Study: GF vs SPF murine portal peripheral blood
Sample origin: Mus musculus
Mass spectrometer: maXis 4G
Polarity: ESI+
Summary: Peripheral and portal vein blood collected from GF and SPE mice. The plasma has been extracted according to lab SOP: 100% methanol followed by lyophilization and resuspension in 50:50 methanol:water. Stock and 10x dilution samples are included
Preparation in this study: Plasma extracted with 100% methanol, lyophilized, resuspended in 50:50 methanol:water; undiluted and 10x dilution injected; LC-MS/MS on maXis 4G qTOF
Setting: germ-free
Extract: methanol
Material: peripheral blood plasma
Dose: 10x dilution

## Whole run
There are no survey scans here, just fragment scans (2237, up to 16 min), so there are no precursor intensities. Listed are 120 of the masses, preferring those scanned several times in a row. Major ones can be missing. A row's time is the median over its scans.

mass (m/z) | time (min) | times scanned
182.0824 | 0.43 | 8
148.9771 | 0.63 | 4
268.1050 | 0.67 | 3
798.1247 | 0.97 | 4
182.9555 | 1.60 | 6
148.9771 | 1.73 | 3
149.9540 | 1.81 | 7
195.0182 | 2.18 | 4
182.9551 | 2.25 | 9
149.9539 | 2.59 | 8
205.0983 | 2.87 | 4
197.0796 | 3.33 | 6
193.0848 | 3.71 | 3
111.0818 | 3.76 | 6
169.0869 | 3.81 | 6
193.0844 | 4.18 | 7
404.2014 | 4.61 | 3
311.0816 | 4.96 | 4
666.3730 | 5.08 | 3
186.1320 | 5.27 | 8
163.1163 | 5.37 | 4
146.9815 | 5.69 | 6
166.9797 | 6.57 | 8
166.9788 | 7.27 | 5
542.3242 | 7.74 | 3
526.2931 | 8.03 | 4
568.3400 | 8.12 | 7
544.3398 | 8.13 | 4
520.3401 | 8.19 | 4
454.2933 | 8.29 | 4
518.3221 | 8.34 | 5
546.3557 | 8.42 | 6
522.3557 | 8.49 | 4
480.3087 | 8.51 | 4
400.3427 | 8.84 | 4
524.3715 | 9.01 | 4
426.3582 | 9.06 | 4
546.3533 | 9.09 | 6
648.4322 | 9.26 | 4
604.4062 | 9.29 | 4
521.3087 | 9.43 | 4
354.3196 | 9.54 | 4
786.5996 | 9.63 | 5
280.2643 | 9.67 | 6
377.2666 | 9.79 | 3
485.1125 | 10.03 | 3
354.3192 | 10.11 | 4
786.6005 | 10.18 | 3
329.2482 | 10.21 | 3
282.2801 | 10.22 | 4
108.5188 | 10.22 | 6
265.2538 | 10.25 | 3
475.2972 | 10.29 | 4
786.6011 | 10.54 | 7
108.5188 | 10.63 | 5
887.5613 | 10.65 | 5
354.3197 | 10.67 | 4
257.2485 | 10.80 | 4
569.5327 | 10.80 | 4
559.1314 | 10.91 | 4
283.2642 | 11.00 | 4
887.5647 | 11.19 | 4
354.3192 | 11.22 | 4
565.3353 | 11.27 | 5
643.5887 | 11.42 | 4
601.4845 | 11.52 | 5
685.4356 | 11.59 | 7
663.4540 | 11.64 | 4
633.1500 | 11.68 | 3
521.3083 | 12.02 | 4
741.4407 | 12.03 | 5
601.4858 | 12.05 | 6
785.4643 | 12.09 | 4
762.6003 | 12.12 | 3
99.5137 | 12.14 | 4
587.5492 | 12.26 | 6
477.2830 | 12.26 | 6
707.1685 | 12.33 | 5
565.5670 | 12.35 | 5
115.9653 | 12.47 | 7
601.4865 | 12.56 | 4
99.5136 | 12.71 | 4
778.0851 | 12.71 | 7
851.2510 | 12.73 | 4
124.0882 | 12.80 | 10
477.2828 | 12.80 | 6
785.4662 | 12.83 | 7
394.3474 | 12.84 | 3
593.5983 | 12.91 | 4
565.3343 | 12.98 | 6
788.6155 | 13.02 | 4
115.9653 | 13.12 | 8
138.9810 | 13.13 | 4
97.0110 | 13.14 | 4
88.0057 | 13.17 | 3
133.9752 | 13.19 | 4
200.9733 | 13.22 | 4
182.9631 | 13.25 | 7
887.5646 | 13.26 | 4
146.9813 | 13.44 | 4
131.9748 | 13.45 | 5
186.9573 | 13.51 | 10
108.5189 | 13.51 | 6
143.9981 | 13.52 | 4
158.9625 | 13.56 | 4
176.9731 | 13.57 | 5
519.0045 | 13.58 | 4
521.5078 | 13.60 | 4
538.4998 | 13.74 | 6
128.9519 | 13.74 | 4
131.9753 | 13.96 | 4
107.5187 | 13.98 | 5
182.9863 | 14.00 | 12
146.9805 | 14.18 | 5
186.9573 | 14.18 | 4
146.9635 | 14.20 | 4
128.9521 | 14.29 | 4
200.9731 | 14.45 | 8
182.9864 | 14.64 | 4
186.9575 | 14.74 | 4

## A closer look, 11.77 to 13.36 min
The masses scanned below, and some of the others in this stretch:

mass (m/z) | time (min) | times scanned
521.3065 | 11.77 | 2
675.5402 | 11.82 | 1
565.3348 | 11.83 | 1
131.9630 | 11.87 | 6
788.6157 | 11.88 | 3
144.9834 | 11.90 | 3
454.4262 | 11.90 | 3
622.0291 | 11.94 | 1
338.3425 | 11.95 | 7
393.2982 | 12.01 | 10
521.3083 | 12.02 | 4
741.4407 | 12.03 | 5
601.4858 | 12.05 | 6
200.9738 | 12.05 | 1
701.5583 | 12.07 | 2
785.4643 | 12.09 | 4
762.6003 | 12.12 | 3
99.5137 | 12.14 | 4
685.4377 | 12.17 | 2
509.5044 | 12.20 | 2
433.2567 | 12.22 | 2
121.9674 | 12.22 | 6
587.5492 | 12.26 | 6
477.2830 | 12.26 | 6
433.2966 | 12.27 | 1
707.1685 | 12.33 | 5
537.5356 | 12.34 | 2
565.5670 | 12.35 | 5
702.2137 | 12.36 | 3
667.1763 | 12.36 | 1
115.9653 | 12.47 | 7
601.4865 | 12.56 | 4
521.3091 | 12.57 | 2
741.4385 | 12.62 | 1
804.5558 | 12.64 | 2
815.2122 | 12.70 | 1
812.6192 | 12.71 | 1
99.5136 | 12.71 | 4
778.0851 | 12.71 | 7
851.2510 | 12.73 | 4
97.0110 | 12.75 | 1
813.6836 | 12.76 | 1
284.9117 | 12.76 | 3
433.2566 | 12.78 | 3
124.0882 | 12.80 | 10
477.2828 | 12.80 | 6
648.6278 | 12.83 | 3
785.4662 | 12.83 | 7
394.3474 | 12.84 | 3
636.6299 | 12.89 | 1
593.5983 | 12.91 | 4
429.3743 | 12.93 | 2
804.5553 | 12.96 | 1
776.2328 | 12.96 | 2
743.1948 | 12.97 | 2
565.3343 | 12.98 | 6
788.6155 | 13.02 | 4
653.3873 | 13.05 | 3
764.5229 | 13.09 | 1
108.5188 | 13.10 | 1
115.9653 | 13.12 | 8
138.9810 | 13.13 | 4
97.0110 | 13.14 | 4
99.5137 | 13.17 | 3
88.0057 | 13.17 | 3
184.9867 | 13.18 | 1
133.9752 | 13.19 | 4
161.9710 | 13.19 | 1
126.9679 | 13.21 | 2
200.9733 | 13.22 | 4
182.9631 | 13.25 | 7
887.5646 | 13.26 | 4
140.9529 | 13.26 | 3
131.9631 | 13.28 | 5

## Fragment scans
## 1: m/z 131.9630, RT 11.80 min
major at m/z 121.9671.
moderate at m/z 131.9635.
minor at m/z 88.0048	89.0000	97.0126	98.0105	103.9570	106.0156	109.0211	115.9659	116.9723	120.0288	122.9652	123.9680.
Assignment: Likely inorganic or metal-containing ion. Estimated probability 0.80.

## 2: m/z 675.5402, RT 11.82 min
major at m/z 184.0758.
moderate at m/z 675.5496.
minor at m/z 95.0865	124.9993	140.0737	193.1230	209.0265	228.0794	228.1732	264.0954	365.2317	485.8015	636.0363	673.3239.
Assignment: sphingomyelin; SM 32:1;O2; C37H75N2O6P; [M+H]+.
Peak formulas, by exact mass:
- m/z 95.0865 C7H11+
- m/z 124.9993 C4HN2O3+
- m/z 184.0758 C12H10NO+
- m/z 193.1230 C12H17O2+
- m/z 228.0794 C10H15NO3P+
- m/z 675.5496 precursor

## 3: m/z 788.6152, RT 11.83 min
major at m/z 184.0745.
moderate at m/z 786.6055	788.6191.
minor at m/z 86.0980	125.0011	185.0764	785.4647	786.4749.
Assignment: PC 36:1, C44H86NO8P, [M+H]+; phosphatidylcholine by its class-specific fragments.
Peak formulas, by exact mass:
- m/z 125.0011 C2H6O4P+
- m/z 184.0745 C5H15NO4P+
- m/z 788.6191 precursor

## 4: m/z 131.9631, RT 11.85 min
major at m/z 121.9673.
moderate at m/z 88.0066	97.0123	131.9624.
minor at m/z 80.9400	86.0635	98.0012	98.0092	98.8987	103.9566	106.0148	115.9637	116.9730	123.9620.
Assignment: Likely inorganic or metal-containing ion. Estimated probability 0.80.

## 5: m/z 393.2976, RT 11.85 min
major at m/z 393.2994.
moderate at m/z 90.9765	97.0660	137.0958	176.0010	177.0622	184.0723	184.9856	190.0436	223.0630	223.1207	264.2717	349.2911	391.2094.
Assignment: Formula: undetermined. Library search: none.

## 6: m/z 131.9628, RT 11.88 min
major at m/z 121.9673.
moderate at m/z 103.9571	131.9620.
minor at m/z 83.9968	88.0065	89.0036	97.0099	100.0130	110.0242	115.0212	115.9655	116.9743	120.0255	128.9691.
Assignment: Likely inorganic or metal-containing ion. Estimated probability 0.80.

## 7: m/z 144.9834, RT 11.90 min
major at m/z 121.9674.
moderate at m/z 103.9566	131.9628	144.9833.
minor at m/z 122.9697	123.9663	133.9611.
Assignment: Best ion formula, uncertain: C5H2N2NaS+. The call may need more than this one scan. Much of the strong signal is not assigned to this ion.

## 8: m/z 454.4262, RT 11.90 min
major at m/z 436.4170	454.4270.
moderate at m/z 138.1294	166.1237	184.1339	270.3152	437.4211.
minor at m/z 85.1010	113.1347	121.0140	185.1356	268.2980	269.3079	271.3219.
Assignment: Composition C28H56NO3+; not identified further. This scan alone may not settle the call. Estimated probability 0.93.
Peak formulas, by exact mass:
- m/z 138.1294 C9H16N+
- m/z 166.1237 C10H16NO+
- m/z 184.1339 C10H18NO2+
- m/z 436.4170 C28H54NO2+
- m/z 454.4270 precursor

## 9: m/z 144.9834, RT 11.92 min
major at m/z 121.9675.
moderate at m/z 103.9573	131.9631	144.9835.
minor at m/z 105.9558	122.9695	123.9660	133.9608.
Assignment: Best ion formula, uncertain: C5H2N2NaS+. The call may need more than this one scan. Much of the strong signal is not assigned to this ion.

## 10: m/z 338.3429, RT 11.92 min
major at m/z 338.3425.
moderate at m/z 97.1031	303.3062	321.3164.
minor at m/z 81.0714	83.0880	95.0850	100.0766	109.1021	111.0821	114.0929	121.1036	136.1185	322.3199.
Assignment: Probably FA 22:1 amide, C22H43NO, as [M+H]+.

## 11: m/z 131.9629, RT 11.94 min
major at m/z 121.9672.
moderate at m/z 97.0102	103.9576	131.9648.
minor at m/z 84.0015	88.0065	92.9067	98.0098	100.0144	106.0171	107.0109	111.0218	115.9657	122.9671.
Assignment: Likely inorganic or metal-containing ion. Estimated probability 0.80.

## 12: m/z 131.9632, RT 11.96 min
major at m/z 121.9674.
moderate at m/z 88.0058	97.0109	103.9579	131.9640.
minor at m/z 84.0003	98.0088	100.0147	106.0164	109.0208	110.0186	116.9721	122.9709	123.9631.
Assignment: Likely inorganic or metal-containing ion. Estimated probability 0.80.

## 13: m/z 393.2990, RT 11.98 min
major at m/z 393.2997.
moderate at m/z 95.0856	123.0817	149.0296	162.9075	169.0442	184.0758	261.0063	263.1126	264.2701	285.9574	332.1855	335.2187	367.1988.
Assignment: Formula: undetermined. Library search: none.

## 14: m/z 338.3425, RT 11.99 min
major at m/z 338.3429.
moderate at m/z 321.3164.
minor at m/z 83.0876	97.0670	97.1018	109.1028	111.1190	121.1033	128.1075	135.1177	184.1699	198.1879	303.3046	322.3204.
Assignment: Likely formula C22H43NO ([M+H]+, ion C22H44NO+). This scan alone may not settle the call. Estimated probability 0.93.
Peak formulas, by exact mass:
- m/z 97.1018 C7H13+
- m/z 109.1028 C8H13+
- m/z 128.1075 C7H14NO+
- m/z 135.1177 C10H15+
- m/z 184.1699 C11H22NO+
- m/z 321.3164 C22H41O+
- m/z 338.3429 precursor

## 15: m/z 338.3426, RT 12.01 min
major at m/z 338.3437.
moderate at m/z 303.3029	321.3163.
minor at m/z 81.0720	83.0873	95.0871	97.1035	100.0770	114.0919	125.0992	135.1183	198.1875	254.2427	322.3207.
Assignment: Composition C22H44NO+; not identified further. This scan alone may not settle the call.

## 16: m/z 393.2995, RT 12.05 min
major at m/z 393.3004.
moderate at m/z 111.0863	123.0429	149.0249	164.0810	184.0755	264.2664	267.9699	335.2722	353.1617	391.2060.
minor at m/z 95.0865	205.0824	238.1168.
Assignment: Formula: undetermined. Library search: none.

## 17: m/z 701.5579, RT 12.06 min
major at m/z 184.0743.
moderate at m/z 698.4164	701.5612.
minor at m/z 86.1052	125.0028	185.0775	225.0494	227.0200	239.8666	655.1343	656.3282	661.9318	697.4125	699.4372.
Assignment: sphingomyelin; SM 34:2;O2; C39H77N2O6P; [M+H]+.
Peak formulas, by exact mass:
- m/z 184.0743 C5H15NO4P+
- m/z 701.5612 precursor

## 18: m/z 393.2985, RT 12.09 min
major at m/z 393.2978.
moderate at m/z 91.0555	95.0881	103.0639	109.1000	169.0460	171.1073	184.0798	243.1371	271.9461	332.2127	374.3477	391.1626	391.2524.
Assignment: Best ion formula, uncertain: C22H42NaO4+. This ion alone may not settle the call. Much of the strong signal is not assigned to this ion.

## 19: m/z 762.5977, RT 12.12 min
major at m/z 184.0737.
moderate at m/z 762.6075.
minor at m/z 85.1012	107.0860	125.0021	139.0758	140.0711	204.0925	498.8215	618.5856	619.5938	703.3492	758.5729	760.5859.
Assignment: [M+H]+ of PC 34:0, C42H84NO8P (rule-based lipid annotation).
Peak formulas, by exact mass:
- m/z 107.0860 C8H11+
- m/z 139.0758 C8H11O2+
- m/z 184.0737 C5H15NO4P+
- m/z 618.5856 C40H76NO3+
- m/z 762.6075 precursor

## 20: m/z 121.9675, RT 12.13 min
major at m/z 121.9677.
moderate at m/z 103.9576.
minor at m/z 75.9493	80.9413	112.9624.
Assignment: Likely inorganic or metal-containing ion. Estimated probability 0.65.

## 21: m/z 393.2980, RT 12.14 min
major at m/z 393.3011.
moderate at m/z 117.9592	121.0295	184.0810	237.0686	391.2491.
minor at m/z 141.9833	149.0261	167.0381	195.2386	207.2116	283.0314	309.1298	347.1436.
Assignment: Best ion formula, uncertain: C22H42NaO4+. This ion alone may not settle the call.

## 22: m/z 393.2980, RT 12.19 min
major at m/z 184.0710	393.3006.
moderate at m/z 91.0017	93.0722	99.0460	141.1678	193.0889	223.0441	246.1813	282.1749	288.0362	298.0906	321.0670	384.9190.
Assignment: Formula: undetermined. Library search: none.

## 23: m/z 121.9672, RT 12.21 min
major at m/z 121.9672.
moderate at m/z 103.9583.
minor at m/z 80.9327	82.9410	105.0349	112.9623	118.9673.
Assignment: Likely inorganic or metal-containing ion. Estimated probability 0.80.

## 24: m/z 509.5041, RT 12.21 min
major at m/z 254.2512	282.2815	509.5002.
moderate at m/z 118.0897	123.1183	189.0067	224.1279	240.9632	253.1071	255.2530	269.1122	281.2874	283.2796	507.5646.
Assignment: Formula: undetermined. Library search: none.

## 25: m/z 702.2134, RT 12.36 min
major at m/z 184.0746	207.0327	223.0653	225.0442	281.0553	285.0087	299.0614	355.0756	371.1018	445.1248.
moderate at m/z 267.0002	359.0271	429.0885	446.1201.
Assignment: Likely siloxane background ion. This scan alone may not settle the call. Estimated probability 0.93.

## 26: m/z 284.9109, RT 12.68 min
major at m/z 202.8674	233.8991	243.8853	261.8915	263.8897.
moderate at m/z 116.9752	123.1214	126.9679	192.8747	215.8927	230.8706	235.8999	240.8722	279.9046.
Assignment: Likely inorganic or metal-containing ion. Estimated probability 0.65.

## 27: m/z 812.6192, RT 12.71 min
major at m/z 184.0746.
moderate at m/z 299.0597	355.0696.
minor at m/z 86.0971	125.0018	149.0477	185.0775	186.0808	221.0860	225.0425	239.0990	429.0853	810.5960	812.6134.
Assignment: [M+H]+ of PC 38:3, C46H86NO8P (rule-based lipid annotation).
Peak formulas, by exact mass:
- m/z 86.0971 C5H12N+
- m/z 184.0746 C5H15NO4P+
- m/z 812.6134 precursor

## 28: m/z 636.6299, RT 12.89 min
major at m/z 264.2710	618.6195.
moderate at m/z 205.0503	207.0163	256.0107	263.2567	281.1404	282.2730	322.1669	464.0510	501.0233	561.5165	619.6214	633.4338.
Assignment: Likely formula C41H81NO3 ([M+H]+, ion C41H82NO3+).

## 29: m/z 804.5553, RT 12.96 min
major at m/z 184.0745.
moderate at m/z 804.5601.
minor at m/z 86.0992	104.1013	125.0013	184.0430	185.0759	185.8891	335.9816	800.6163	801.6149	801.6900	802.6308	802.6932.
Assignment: Lipid: PC 38:7 (C46H78NO8P, [M+H]+).
Peak formulas, by exact mass:
- m/z 125.0013 C2H6O4P+
- m/z 184.0745 C5H15NO4P+
- m/z 804.5601 precursor

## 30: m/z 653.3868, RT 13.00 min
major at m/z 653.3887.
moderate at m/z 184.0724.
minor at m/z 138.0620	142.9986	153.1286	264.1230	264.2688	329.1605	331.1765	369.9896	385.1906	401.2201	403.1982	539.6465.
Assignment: Formula: undetermined. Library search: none.

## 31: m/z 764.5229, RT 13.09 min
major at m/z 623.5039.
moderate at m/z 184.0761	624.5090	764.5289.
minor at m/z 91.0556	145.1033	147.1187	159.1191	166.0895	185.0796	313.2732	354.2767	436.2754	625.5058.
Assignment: Composition C43H75NO8P+; not identified further.

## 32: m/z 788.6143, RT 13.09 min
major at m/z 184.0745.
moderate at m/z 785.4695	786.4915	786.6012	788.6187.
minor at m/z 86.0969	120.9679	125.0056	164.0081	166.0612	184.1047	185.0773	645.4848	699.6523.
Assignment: Level 3: PC 36:1 | C44H86NO8P | [M+H]+.
Peak formulas, by exact mass:
- m/z 184.0745 C5H15NO4P+
- m/z 788.6187 precursor

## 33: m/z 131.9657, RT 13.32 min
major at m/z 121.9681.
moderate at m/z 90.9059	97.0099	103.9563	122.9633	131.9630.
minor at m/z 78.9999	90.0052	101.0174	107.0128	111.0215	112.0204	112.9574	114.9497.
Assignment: Likely inorganic or metal-containing ion. Estimated probability 0.65.

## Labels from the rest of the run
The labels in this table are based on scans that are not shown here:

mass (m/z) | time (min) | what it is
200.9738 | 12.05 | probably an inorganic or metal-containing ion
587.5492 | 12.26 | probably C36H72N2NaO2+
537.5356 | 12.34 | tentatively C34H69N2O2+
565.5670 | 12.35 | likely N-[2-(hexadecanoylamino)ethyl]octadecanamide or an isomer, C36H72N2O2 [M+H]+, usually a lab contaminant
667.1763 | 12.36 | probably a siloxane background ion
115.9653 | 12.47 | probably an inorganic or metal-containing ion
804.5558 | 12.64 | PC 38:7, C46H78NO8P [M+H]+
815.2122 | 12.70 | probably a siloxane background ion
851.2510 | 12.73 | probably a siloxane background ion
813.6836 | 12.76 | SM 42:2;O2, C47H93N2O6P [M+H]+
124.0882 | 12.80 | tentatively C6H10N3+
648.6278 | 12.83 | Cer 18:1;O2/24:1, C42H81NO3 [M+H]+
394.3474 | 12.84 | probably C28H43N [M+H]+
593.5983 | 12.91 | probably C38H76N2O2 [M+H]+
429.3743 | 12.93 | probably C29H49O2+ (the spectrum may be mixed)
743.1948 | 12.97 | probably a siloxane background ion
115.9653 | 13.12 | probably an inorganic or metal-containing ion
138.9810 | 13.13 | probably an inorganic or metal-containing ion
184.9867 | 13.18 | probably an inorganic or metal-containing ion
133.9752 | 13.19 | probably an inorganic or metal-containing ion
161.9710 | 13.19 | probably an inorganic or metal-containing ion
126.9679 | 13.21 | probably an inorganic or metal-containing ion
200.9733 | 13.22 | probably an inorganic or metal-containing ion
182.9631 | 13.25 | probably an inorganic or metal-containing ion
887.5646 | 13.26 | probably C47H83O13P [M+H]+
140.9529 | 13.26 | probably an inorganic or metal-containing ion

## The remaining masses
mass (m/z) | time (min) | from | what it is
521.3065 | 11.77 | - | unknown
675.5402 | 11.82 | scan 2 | SM 32:1;O2, C37H75N2O6P [M+H]+
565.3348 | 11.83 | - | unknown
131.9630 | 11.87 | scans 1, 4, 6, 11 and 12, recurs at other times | probably an inorganic or metal-containing ion (perhaps background, or a peak's tail)
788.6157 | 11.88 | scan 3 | PC 36:1, C44H86NO8P [M+H]+
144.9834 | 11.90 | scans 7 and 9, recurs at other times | tentatively C5H2N2NaS+ (the spectrum may be mixed) (perhaps background, or a peak's tail)
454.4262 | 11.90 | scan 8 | probably C28H56NO3+
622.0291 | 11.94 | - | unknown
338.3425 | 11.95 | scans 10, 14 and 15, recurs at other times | likely FA 22:1 amide, C22H43NO [M+H]+, usually a lab contaminant (perhaps background, or a peak's tail)
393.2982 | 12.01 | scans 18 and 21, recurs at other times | tentatively C22H42NaO4+ (the spectrum may be mixed) (perhaps background, or a peak's tail)
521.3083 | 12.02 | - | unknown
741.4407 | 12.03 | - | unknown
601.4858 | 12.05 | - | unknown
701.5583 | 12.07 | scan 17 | SM 34:2;O2, C39H77N2O6P [M+H]+
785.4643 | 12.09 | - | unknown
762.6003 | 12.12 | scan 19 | PC 34:0, C42H84NO8P [M+H]+
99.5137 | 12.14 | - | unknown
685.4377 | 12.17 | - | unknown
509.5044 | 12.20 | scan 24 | unknown
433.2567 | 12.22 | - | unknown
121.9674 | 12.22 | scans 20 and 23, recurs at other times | probably an inorganic or metal-containing ion (perhaps background, or a peak's tail)
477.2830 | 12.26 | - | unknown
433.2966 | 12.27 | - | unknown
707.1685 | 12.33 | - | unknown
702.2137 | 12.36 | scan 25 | probably a siloxane background ion
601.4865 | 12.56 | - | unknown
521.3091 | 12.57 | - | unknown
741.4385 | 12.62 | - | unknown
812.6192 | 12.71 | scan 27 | PC 38:3, C46H86NO8P [M+H]+
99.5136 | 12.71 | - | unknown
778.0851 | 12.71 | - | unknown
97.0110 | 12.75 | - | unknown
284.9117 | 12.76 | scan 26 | probably an inorganic or metal-containing ion
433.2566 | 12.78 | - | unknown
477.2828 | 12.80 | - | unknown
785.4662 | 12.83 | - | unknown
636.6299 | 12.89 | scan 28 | probably C41H81NO3 [M+H]+
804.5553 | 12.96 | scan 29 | PC 38:7, C46H78NO8P [M+H]+
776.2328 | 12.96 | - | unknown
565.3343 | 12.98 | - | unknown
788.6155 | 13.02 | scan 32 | PC 36:1, C44H86NO8P [M+H]+
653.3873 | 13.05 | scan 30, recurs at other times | unknown (perhaps background, or a peak's tail)
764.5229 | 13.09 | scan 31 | probably C43H75NO8P+
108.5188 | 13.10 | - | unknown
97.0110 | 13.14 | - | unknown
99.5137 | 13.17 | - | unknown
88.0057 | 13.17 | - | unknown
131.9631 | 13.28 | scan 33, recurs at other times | probably an inorganic or metal-containing ion (perhaps background, or a peak's tail)